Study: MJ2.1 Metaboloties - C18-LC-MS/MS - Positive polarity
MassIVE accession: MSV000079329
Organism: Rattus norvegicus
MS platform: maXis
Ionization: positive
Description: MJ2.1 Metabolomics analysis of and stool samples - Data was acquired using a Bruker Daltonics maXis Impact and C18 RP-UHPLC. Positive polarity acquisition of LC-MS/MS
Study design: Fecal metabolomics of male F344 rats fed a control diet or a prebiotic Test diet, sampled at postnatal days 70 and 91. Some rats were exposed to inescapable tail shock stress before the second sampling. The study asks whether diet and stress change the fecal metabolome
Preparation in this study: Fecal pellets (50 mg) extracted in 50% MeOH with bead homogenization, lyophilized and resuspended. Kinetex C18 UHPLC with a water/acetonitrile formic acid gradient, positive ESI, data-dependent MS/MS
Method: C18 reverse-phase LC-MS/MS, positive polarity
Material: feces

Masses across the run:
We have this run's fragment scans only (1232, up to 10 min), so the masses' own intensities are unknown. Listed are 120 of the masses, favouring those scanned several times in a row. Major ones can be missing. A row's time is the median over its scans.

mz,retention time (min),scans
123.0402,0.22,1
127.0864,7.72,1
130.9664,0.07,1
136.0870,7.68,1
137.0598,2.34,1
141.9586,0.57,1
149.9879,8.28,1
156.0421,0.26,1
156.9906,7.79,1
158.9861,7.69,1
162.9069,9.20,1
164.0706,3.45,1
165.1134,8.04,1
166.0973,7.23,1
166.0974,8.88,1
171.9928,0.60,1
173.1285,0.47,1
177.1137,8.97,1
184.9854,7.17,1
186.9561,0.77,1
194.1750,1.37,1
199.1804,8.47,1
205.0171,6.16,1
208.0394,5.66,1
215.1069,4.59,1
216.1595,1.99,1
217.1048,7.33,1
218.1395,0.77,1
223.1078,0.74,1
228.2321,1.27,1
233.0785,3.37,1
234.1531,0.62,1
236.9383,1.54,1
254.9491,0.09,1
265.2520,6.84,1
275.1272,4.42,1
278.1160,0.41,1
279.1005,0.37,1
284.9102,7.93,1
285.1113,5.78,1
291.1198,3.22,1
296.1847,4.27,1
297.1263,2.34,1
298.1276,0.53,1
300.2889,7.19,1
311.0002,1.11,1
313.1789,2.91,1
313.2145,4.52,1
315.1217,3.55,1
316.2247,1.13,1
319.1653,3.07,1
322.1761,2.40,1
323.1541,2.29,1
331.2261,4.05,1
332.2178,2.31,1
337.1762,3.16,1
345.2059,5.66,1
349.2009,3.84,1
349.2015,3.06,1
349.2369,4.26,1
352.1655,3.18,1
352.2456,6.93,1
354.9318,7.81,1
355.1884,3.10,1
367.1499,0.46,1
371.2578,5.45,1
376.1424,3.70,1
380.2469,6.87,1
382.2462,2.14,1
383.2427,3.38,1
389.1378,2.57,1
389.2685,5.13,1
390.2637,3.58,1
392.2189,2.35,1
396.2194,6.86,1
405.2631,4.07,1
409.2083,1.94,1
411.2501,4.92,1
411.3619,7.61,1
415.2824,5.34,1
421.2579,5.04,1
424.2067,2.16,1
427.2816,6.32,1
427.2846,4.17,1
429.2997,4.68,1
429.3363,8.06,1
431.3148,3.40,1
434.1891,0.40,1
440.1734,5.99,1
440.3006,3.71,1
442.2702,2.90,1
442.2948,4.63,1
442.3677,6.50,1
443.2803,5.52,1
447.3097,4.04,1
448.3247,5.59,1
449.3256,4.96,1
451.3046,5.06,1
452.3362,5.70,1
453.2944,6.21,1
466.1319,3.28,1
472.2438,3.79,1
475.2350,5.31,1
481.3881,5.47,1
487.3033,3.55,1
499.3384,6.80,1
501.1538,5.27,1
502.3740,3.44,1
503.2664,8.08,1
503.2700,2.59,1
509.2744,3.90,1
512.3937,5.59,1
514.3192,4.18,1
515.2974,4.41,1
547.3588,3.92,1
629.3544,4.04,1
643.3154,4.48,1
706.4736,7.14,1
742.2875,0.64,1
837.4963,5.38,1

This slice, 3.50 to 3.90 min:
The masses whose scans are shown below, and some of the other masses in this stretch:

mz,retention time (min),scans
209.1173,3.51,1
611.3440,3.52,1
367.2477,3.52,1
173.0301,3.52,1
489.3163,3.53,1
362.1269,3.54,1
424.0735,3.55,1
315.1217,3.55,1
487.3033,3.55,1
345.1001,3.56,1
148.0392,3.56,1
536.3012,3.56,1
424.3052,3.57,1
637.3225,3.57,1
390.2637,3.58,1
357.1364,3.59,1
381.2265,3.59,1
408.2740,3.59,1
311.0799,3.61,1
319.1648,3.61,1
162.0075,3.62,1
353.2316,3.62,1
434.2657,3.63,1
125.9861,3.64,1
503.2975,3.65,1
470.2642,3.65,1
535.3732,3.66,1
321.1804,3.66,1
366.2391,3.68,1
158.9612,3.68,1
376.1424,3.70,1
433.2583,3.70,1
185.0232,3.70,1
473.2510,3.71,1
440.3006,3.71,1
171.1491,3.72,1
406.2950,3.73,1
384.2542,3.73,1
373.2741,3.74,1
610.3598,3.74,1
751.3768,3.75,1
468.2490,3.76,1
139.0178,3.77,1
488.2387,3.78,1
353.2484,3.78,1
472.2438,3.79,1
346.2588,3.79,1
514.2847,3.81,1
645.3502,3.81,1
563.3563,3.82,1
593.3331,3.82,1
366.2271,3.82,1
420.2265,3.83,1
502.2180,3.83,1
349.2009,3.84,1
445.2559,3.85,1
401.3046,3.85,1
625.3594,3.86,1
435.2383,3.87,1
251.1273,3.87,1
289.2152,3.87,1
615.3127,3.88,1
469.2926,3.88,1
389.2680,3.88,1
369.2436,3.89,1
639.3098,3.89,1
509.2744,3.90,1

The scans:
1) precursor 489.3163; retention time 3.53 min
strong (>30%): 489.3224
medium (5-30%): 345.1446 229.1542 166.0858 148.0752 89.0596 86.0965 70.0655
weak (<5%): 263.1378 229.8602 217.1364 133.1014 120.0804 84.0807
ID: Small ions: 133.1014 C10H13+, 120.0804 C8H10N+, 89.0596 C4H9O2+, 86.0965 C5H12N+, 84.0807 C5H10N+, 70.0655 C4H8N+. Often a marker: 120.0804 (phenylalanine immonium), 89.0596 (polyethylene glycol unit), 86.0965 (leucine or isoleucine immonium); isomers are possible. Formula candidates: C24H45N2O8+ 0.23.

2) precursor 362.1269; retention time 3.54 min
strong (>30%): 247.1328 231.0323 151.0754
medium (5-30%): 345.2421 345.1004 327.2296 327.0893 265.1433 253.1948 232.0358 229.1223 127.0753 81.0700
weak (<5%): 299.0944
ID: C15H24NO7S+; most likely C15H20O7S as [M+NH4]+. No structure assigned.
Peaks:
m/z 345.1004 C15H21O7S+
m/z 327.0893 C15H19O6S+
m/z 299.0944 C14H19O5S+
m/z 265.1433 C15H21O4+
m/z 231.0323 C9H11O5S+
m/z 151.0754 C9H11O2+
m/z 127.0753 C7H11O2+
m/z 81.0700 C6H9+
Ranked candidates for C15H20O7S [M+NH4]+:
49% gamma-CEHC sulfate, Cc1c(OS(=O)(=O)O)cc2c(c1C)OC(C)(CCC(=O)O)CC2
3% CC1(CCC(=O)O)CCc2cccc(CCOS(=O)(=O)O)c2O1
48% none of these

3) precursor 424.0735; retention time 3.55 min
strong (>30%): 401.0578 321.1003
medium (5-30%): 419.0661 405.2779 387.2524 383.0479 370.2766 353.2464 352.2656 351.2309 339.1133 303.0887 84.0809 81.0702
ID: Small ions: 84.0809 C5H10N+, 81.0702 C6H9+.

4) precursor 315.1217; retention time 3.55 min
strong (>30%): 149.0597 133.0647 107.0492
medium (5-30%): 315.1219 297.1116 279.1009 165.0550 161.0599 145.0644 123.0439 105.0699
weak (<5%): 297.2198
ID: C18H19O5+; most likely C18H18O5 as [M+H]+. No structure assigned. Class: Furanoid lignans.
Peaks:
m/z 315.1219 C18H19O5+ (precursor)
m/z 297.1116 C18H17O4+
m/z 279.1009 C18H15O3+
m/z 165.0550 C9H9O3+
m/z 161.0599 C10H9O2+
m/z 149.0597 C9H9O2+
m/z 145.0644 C10H9O+
m/z 133.0647 C9H9O+
m/z 123.0439 C7H7O2+
m/z 107.0492 C7H7O+
m/z 105.0699 C8H9+
Ranked candidates for C18H18O5 [M+H]+:
26% 5-Hydroxyenterolactone, O=C1OCC(Cc2cccc(O)c2)C1Cc1cc(O)cc(O)c1
10% 4'-Hydroxyenterolactone, O=C1OCC(Cc2ccc(O)c(O)c2)C1Cc1cccc(O)c1
8% 4-Hydroxyenterolactone, O=C1OCC(Cc2cccc(O)c2)C1Cc1ccc(O)c(O)c1
4% 6'-Hydroxyenterolactone, O=C1OCC(Cc2cc(O)ccc2O)C1Cc1cccc(O)c1
4% 6-Hydroxyenterolactone, O=C1OCC(Cc2cccc(O)c2)C1Cc1cc(O)ccc1O
48% none of these

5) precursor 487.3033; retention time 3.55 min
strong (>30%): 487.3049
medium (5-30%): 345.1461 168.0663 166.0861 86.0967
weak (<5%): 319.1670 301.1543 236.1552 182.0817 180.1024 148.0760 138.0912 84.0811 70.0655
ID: Ion formula probably C25H39N6O4+. This scan alone may not settle the call.
Peaks:
m/z 487.3049 C25H39N6O4+ (precursor)
m/z 301.1543 C17H21N2O3+
m/z 236.1552 C18H20+•
m/z 182.0817 C9H12NO3+
m/z 180.1024 C10H14NO2+
m/z 168.0663 C8H10NO3+
m/z 166.0861 C9H12NO2+
m/z 148.0760 C9H10NO+
m/z 138.0912 C8H12NO+
m/z 86.0967 C5H12N+
m/z 84.0811 C5H10N+
m/z 70.0655 C4H8N+

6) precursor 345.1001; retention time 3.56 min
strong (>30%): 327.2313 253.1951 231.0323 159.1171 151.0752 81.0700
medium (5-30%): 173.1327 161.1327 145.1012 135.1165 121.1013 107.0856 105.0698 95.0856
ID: Elutes with scan 2, and the two masses fit one molecule, C15H20O7S, as [M+NH4]+ there and [M+H]+ here. That would make the ion C15H21O7S+.
Peaks:
m/z 231.0323 C9H11O5S+
m/z 173.1327 C13H17+
m/z 161.1327 C12H17+
m/z 159.1171 C12H15+
m/z 151.0752 C9H11O2+
m/z 145.1012 C11H13+
m/z 135.1165 C10H15+
m/z 121.1013 C9H13+
m/z 107.0856 C8H11+
m/z 105.0698 C8H9+
m/z 95.0856 C7H11+
m/z 81.0700 C6H9+

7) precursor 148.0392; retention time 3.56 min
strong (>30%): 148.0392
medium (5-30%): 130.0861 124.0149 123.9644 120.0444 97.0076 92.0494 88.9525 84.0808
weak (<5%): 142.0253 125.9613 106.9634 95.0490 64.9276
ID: C8H6NO2+; most likely C8H5NO2 as [M+H]+. No structure assigned.

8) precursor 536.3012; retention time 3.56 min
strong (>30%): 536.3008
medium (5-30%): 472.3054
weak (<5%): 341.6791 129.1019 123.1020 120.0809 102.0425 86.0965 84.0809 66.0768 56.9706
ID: Small ions: 120.0809 C8H10N+, 86.0965 C5H12N+, 84.0809 C5H10N+. Often a marker: 86.0965 (leucine or isoleucine immonium), 84.0809 (lysine or pipecolate immonium); isomers are possible.

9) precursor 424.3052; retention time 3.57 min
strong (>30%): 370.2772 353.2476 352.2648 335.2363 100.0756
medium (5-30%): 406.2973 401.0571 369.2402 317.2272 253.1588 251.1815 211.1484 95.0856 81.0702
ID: Composition C24H42NO5+; not identified further. Class: Steroids and steroid derivatives.
Peaks:
m/z 353.2476 C24H33O2+
m/z 352.2648 C24H34NO+
m/z 335.2363 C24H31O+
m/z 211.1484 C16H19+
m/z 100.0756 C5H10NO+
m/z 95.0856 C7H11+
m/z 81.0702 C6H9+
Ranked candidates:
7% 7-Ketodeoxycholic acid, CC(CCC(=O)O)C1CCC2C3C(=O)CC4CC(O)CCC4(C)C3CC(O)C12C as [M+NH4]+
6% CC(CCC(N)=O)C1CCC2C3C(O)C(O)C4CC(O)CCC4(C)C3CC(O)C12C as [M+H]+ (in silico)
4% CC(CCC(=O)O)C1CCC2C3C(CC(O)C12C)C1(C)CCC(O)CC1CC3(N)O as [M+H]+
83% none of these

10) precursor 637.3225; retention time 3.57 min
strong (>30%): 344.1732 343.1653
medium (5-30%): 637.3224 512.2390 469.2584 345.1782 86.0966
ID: C34H45N4O8+; most likely C17H22N2O4 as [2M+H]+. No structure assigned. Another ion of the same compound would help confirm this.
Peaks:
m/z 637.3224 C34H45N4O8+ (precursor)
m/z 512.2390 C27H34N3O7+
m/z 344.1732 C19H24N2O4+•
m/z 343.1653 C19H23N2O4+
m/z 86.0966 C5H12N+

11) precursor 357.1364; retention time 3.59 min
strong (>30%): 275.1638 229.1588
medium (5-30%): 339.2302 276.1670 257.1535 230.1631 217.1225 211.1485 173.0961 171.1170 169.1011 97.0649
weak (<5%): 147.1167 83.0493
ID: Small ions: 171.1170 C13H15+, 169.1011 C13H13+, 97.0649 C6H9O+. Formula candidates: C17H25O6S+ 0.28.

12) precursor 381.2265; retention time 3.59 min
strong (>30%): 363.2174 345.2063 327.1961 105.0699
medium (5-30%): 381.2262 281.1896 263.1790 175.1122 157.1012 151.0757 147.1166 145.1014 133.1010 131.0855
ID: Ion formula probably C21H33O6+. Class: Steroids and steroid derivatives.
Peaks:
m/z 381.2262 C21H33O6+ (precursor)
m/z 363.2174 C21H31O5+
m/z 345.2063 C21H29O4+
m/z 327.1961 C21H27O3+
m/z 281.1896 C20H25O+
m/z 263.1790 C20H23+
m/z 175.1122 C12H15O+
m/z 157.1012 C12H13+
m/z 151.0757 C9H11O2+
m/z 147.1166 C11H15+
m/z 145.1014 C11H13+
m/z 133.1010 C10H13+
m/z 131.0855 C10H11+
m/z 105.0699 C8H9+

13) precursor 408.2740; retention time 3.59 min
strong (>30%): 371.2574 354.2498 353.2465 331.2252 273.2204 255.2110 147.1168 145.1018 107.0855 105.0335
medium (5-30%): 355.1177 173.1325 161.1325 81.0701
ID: C23H38NO5+; most likely C23H34O5 as [M+NH4]+. No structure assigned.
Peaks:
m/z 331.2252 C21H31O3+
m/z 273.2204 C19H29O+
m/z 255.2110 C19H27+
m/z 173.1325 C13H17+
m/z 161.1325 C12H17+
m/z 147.1168 C11H15+
m/z 145.1018 C11H13+
m/z 107.0855 C8H11+
m/z 105.0335 C7H5O+
m/z 81.0701 C6H9+

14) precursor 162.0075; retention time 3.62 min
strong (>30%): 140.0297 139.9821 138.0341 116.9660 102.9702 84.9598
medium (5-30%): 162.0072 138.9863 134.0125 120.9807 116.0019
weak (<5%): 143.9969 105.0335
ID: Reads as inorganic or metal-containing ion.

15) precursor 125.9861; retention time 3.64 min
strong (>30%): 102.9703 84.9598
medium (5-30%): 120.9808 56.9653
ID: Reads as calcium adduct ion (CaC3H4NO2+).

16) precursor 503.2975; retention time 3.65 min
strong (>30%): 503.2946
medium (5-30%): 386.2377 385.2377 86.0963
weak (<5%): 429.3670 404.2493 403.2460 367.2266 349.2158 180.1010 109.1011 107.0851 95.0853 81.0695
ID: Small ions: 109.1011 C8H13+, 107.0851 C8H11+, 95.0853 C7H11+, 86.0963 C5H12N+, 81.0695 C6H9+. Often a marker: 86.0963 (leucine or isoleucine immonium); isomers are possible.

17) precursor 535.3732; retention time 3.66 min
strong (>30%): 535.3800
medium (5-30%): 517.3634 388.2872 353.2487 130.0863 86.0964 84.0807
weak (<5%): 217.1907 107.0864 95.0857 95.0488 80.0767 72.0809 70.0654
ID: Mass differences fit H2O to 517.3634. Small ions: 130.0863 C6H12NO2+, 95.0857 C7H11+, 86.0964 C5H12N+, 84.0807 C5H10N+, 72.0809 C4H10N+, 70.0654 C4H8N+. Often a marker: 86.0964 (leucine or isoleucine immonium), 84.0807 (lysine or pipecolate immonium), 70.0654 (proline immonium); isomers are possible.

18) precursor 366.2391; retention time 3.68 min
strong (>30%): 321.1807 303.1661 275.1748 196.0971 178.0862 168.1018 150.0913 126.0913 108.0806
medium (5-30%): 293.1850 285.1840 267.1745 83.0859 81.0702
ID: Mass differences fit C2H7N to 321.1807, C3H9NO2 to 275.1748. Small ions: 150.0913 C9H12NO+, 126.0913 C7H12NO+, 108.0806 C7H10N+, 83.0859 C6H11+, 81.0702 C6H9+. Formula candidates: C19H32N3O4+ 0.26.

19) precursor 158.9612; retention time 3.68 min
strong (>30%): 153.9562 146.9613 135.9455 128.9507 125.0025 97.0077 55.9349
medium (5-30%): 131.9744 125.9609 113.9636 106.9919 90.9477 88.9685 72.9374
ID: Reads as inorganic or metal-containing ion.

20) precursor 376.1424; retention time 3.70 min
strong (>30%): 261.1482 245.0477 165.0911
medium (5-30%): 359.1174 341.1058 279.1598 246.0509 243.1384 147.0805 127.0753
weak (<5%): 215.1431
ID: [M+NH4]+ of C16H22O7S; best candidate, uncertain: Cc1c(C)c2c(c(C)c1OS(=O)(=O)O)CCC(C)(CCC(=O)O)O2.
Peaks:
m/z 359.1174 C16H23O7S+
m/z 341.1058 C16H21O6S+
m/z 279.1598 C16H23O4+
m/z 245.0477 C10H13O5S+
m/z 215.1431 C15H19O+
m/z 165.0911 C10H13O2+
m/z 147.0805 C10H11O+
m/z 127.0753 C7H11O2+
Ranked candidates for C16H22O7S [M+NH4]+:
54% Cc1c(C)c2c(c(C)c1OS(=O)(=O)O)CCC(C)(CCC(=O)O)O2
14% Cc1c(C)c(OS(=O)(=O)O)c(C)c(CCC2(C)CCC(=O)O2)c1O
32% none of these

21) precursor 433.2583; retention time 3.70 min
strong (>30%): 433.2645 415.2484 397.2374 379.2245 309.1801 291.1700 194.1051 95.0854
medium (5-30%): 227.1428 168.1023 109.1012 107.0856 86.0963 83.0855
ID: Mass differences fit H2O to 415.2484, 2 H2O to 397.2374. Small ions: 109.1012 C8H13+, 107.0856 C8H11+, 95.0854 C7H11+, 86.0963 C5H12N+, 83.0855 C6H11+. Often a marker: 86.0963 (leucine or isoleucine immonium); isomers are possible.

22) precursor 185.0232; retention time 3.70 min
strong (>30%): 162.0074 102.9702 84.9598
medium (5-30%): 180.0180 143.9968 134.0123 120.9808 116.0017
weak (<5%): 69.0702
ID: Reads as calcium adduct ion (CaC5H9N2O3+).

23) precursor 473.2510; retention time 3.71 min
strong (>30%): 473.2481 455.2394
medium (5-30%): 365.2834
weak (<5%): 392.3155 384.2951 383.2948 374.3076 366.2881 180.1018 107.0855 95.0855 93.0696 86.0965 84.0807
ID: Mass differences fit H2O to 455.2394. Small ions: 107.0855 C8H11+, 95.0855 C7H11+, 93.0696 C7H9+, 86.0965 C5H12N+, 84.0807 C5H10N+.

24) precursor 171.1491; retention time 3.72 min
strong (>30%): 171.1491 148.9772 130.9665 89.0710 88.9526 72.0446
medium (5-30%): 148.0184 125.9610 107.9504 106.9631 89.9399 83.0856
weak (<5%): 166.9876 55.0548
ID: Ion formula probably C9H19N2O+.

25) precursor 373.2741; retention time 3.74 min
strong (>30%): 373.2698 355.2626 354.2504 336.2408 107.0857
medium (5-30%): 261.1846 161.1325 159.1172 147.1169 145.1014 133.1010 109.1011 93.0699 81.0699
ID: Mass differences fit H2O to 355.2626. Small ions: 161.1325 C12H17+, 159.1172 C12H15+, 147.1169 C11H15+, 145.1014 C11H13+, 133.1010 C10H13+, 109.1011 C8H13+, 107.0857 C8H11+, 93.0699 C7H9+, 81.0699 C6H9+.

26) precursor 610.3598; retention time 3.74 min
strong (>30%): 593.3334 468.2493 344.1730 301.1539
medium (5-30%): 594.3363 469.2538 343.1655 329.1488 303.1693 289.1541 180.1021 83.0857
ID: C33H48N5O6+; most likely C33H44N4O6 as [M+NH4]+. No structure assigned. Class: Tetrapyrroles and derivatives.
Peaks:
m/z 593.3334 C33H45N4O6+
m/z 468.2493 C26H34N3O5+
m/z 343.1655 C19H23N2O4+
m/z 329.1488 C18H21N2O4+
m/z 303.1693 C17H23N2O3+
m/z 301.1539 C17H21N2O3+
m/z 289.1541 C16H21N2O3+
m/z 180.1021 C10H14NO2+
m/z 83.0857 C6H11+
Ranked candidates for C33H44N4O6 [M+NH4]+:
46% Urobilinogen, CCC1=C(C)C(Cc2[nH]c(Cc3[nH]c(CC4NC(=O)C(C)=C4CC)c(C)c3CCC(=O)O)c(CCC(=O)O)c2C)NC1=O
6% CCC1=C(C)C(Cc2[nH]c(Cc3[nH]c(CC4NC(=O)C(CC)=C4C)c(C)c3CCC(=O)O)c(CCC(=O)O)c2C)NC1=O
48% none of these

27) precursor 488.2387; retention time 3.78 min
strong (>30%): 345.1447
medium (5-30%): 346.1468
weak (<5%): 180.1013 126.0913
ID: Composition C25H34N3O7+; not identified further.
Peaks:
m/z 345.1447 C18H21N2O5+
m/z 180.1013 C10H14NO2+
m/z 126.0913 C7H12NO+

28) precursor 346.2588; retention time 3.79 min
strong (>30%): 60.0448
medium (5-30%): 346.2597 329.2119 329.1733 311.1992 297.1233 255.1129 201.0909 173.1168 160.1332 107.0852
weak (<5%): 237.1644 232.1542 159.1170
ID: Composition C18H36NO5+; not identified further.
Peaks:
m/z 346.2597 C18H36NO5+ (precursor)
m/z 232.1542 C11H22NO4+
m/z 173.1168 C9H17O3+
m/z 160.1332 C8H18NO2+
m/z 159.1170 C12H15+
m/z 107.0852 C8H11+
m/z 60.0448 C2H6NO+

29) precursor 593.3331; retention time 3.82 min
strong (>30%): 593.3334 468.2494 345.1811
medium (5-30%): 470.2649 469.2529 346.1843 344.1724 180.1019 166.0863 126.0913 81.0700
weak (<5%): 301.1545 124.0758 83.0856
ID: Elutes with scan 26, and the two masses fit one molecule, C33H44N4O6, as [M+NH4]+ there and [M+H]+ here. [M+H]+ of C33H44N4O6; best candidate, uncertain: Urobilinogen, CCC1=C(C)C(Cc2[nH]c(Cc3[nH]c(CC4NC(=O)C(C)=C4CC)c(C)c3CCC(=O)O)c(CCC(=O)O)c2C)NC1=O. Class: Tetrapyrroles and derivatives.
Peaks:
m/z 593.3334 C33H45N4O6+ (precursor)
m/z 470.2649 C26H36N3O5+
m/z 468.2494 C26H34N3O5+
m/z 345.1811 C19H25N2O4+
m/z 301.1545 C17H21N2O3+
m/z 180.1019 C10H14NO2+
m/z 166.0863 C9H12NO2+
m/z 126.0913 C7H12NO+
m/z 124.0758 C7H10NO+
m/z 83.0856 C6H11+
m/z 81.0700 C6H9+
Ranked candidates for C33H44N4O6 [M+H]+:
54% Urobilinogen, CCC1=C(C)C(Cc2[nH]c(Cc3[nH]c(CC4NC(=O)C(C)=C4CC)c(C)c3CCC(=O)O)c(CCC(=O)O)c2C)NC1=O
46% none of these

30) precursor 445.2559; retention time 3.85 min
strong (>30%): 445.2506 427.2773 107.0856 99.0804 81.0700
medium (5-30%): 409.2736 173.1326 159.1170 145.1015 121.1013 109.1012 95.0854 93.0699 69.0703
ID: Small ions: 173.1326 C13H17+, 159.1170 C12H15+, 145.1015 C11H13+, 121.1013 C9H13+, 109.1012 C8H13+, 107.0856 C8H11+, 99.0804 C6H11O+, 95.0854 C7H11+, 93.0699 C7H9+, 81.0700 C6H9+, 69.0703 C5H9+.

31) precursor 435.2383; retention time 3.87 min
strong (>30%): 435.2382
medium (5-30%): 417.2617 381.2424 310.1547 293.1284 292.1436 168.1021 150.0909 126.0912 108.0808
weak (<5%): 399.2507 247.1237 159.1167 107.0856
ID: Small ions: 159.1167 C12H15+, 126.0912 C7H12NO+, 108.0808 C7H10N+, 107.0856 C8H11+. Formula candidates: C25H31N4O3+ 0.24.

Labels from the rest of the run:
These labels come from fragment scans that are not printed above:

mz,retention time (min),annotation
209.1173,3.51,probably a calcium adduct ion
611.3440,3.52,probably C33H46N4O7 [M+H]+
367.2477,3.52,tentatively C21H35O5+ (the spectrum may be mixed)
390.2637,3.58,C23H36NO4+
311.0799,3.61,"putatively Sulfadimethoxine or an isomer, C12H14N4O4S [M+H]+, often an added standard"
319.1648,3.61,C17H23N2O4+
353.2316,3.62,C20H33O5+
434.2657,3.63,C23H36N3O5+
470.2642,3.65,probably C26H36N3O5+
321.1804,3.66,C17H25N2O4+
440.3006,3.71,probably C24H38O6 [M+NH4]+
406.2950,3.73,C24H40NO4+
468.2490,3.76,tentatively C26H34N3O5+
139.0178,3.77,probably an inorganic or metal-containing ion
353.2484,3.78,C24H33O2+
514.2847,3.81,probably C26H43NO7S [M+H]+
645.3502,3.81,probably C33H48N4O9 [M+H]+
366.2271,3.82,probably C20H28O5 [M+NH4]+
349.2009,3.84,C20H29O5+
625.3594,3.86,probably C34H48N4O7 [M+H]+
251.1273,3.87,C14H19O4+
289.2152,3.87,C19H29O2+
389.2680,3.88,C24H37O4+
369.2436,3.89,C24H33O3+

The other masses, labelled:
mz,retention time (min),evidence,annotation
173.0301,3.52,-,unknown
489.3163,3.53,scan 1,unknown
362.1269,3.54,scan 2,probably C15H20O7S [M+NH4]+
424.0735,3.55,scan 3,unknown
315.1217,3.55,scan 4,probably C18H18O5 [M+H]+
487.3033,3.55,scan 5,tentatively C25H39N6O4+
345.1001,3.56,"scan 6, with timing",probably [M+H]+ of the molecule that gives 362.1269 (C15H20O7S)
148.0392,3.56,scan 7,probably C8H5NO2 [M+H]+
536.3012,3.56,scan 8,unknown
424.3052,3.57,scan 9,C24H42NO5+
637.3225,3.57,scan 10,probably C17H22N2O4 [2M+H]+
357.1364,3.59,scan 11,unknown
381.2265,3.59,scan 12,tentatively C21H33O6+
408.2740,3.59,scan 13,probably C23H34O5 [M+NH4]+
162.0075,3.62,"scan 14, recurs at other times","probably an inorganic or metal-containing ion (perhaps background, or a peak's tail)"
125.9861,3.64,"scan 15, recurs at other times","probably a calcium adduct ion (perhaps background, or a peak's tail)"
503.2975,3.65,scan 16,unknown
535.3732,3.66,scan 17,unknown
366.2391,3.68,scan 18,unknown
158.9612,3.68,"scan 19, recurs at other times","probably an inorganic or metal-containing ion (perhaps background, or a peak's tail)"
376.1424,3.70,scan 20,"tentatively Cc1c(C)c2c(c(C)c1OS(=O)(=O)O)CCC(C)(CCC(=O)O)O2, C16H22O7S [M+NH4]+"
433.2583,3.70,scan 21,unknown
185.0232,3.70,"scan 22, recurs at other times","probably a calcium adduct ion (perhaps background, or a peak's tail)"
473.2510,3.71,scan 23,unknown
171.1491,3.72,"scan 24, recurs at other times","tentatively C9H19N2O+ (perhaps background, or a peak's tail)"
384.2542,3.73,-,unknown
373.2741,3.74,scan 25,unknown
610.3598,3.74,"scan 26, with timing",probably [M+NH4]+ of the molecule that gives 593.3331 (tentatively Urobilinogen)
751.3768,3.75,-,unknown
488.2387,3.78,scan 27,C25H34N3O7+
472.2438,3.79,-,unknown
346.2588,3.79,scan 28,C18H36NO5+
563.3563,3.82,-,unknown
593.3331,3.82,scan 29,"tentatively Urobilinogen, C33H44N4O6 [M+H]+"
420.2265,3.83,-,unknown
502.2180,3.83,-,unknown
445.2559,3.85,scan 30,unknown
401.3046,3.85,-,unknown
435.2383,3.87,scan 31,unknown
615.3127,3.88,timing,probably [M+Na]+ of the molecule that gives 593.3331 (tentatively Urobilinogen)
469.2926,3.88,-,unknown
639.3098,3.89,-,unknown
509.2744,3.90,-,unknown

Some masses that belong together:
- At 3.54 min, 2 masses probably come from one molecule, C15H20O7S: 362.1269 [M+NH4]+ and 345.1001 [M+H]+.
- At 3.82 min, 3 masses probably come from one molecule, tentatively Urobilinogen (C33H44N4O6): 593.3331 [M+H]+, 615.3127 [M+Na]+ and 610.3598 [M+NH4]+.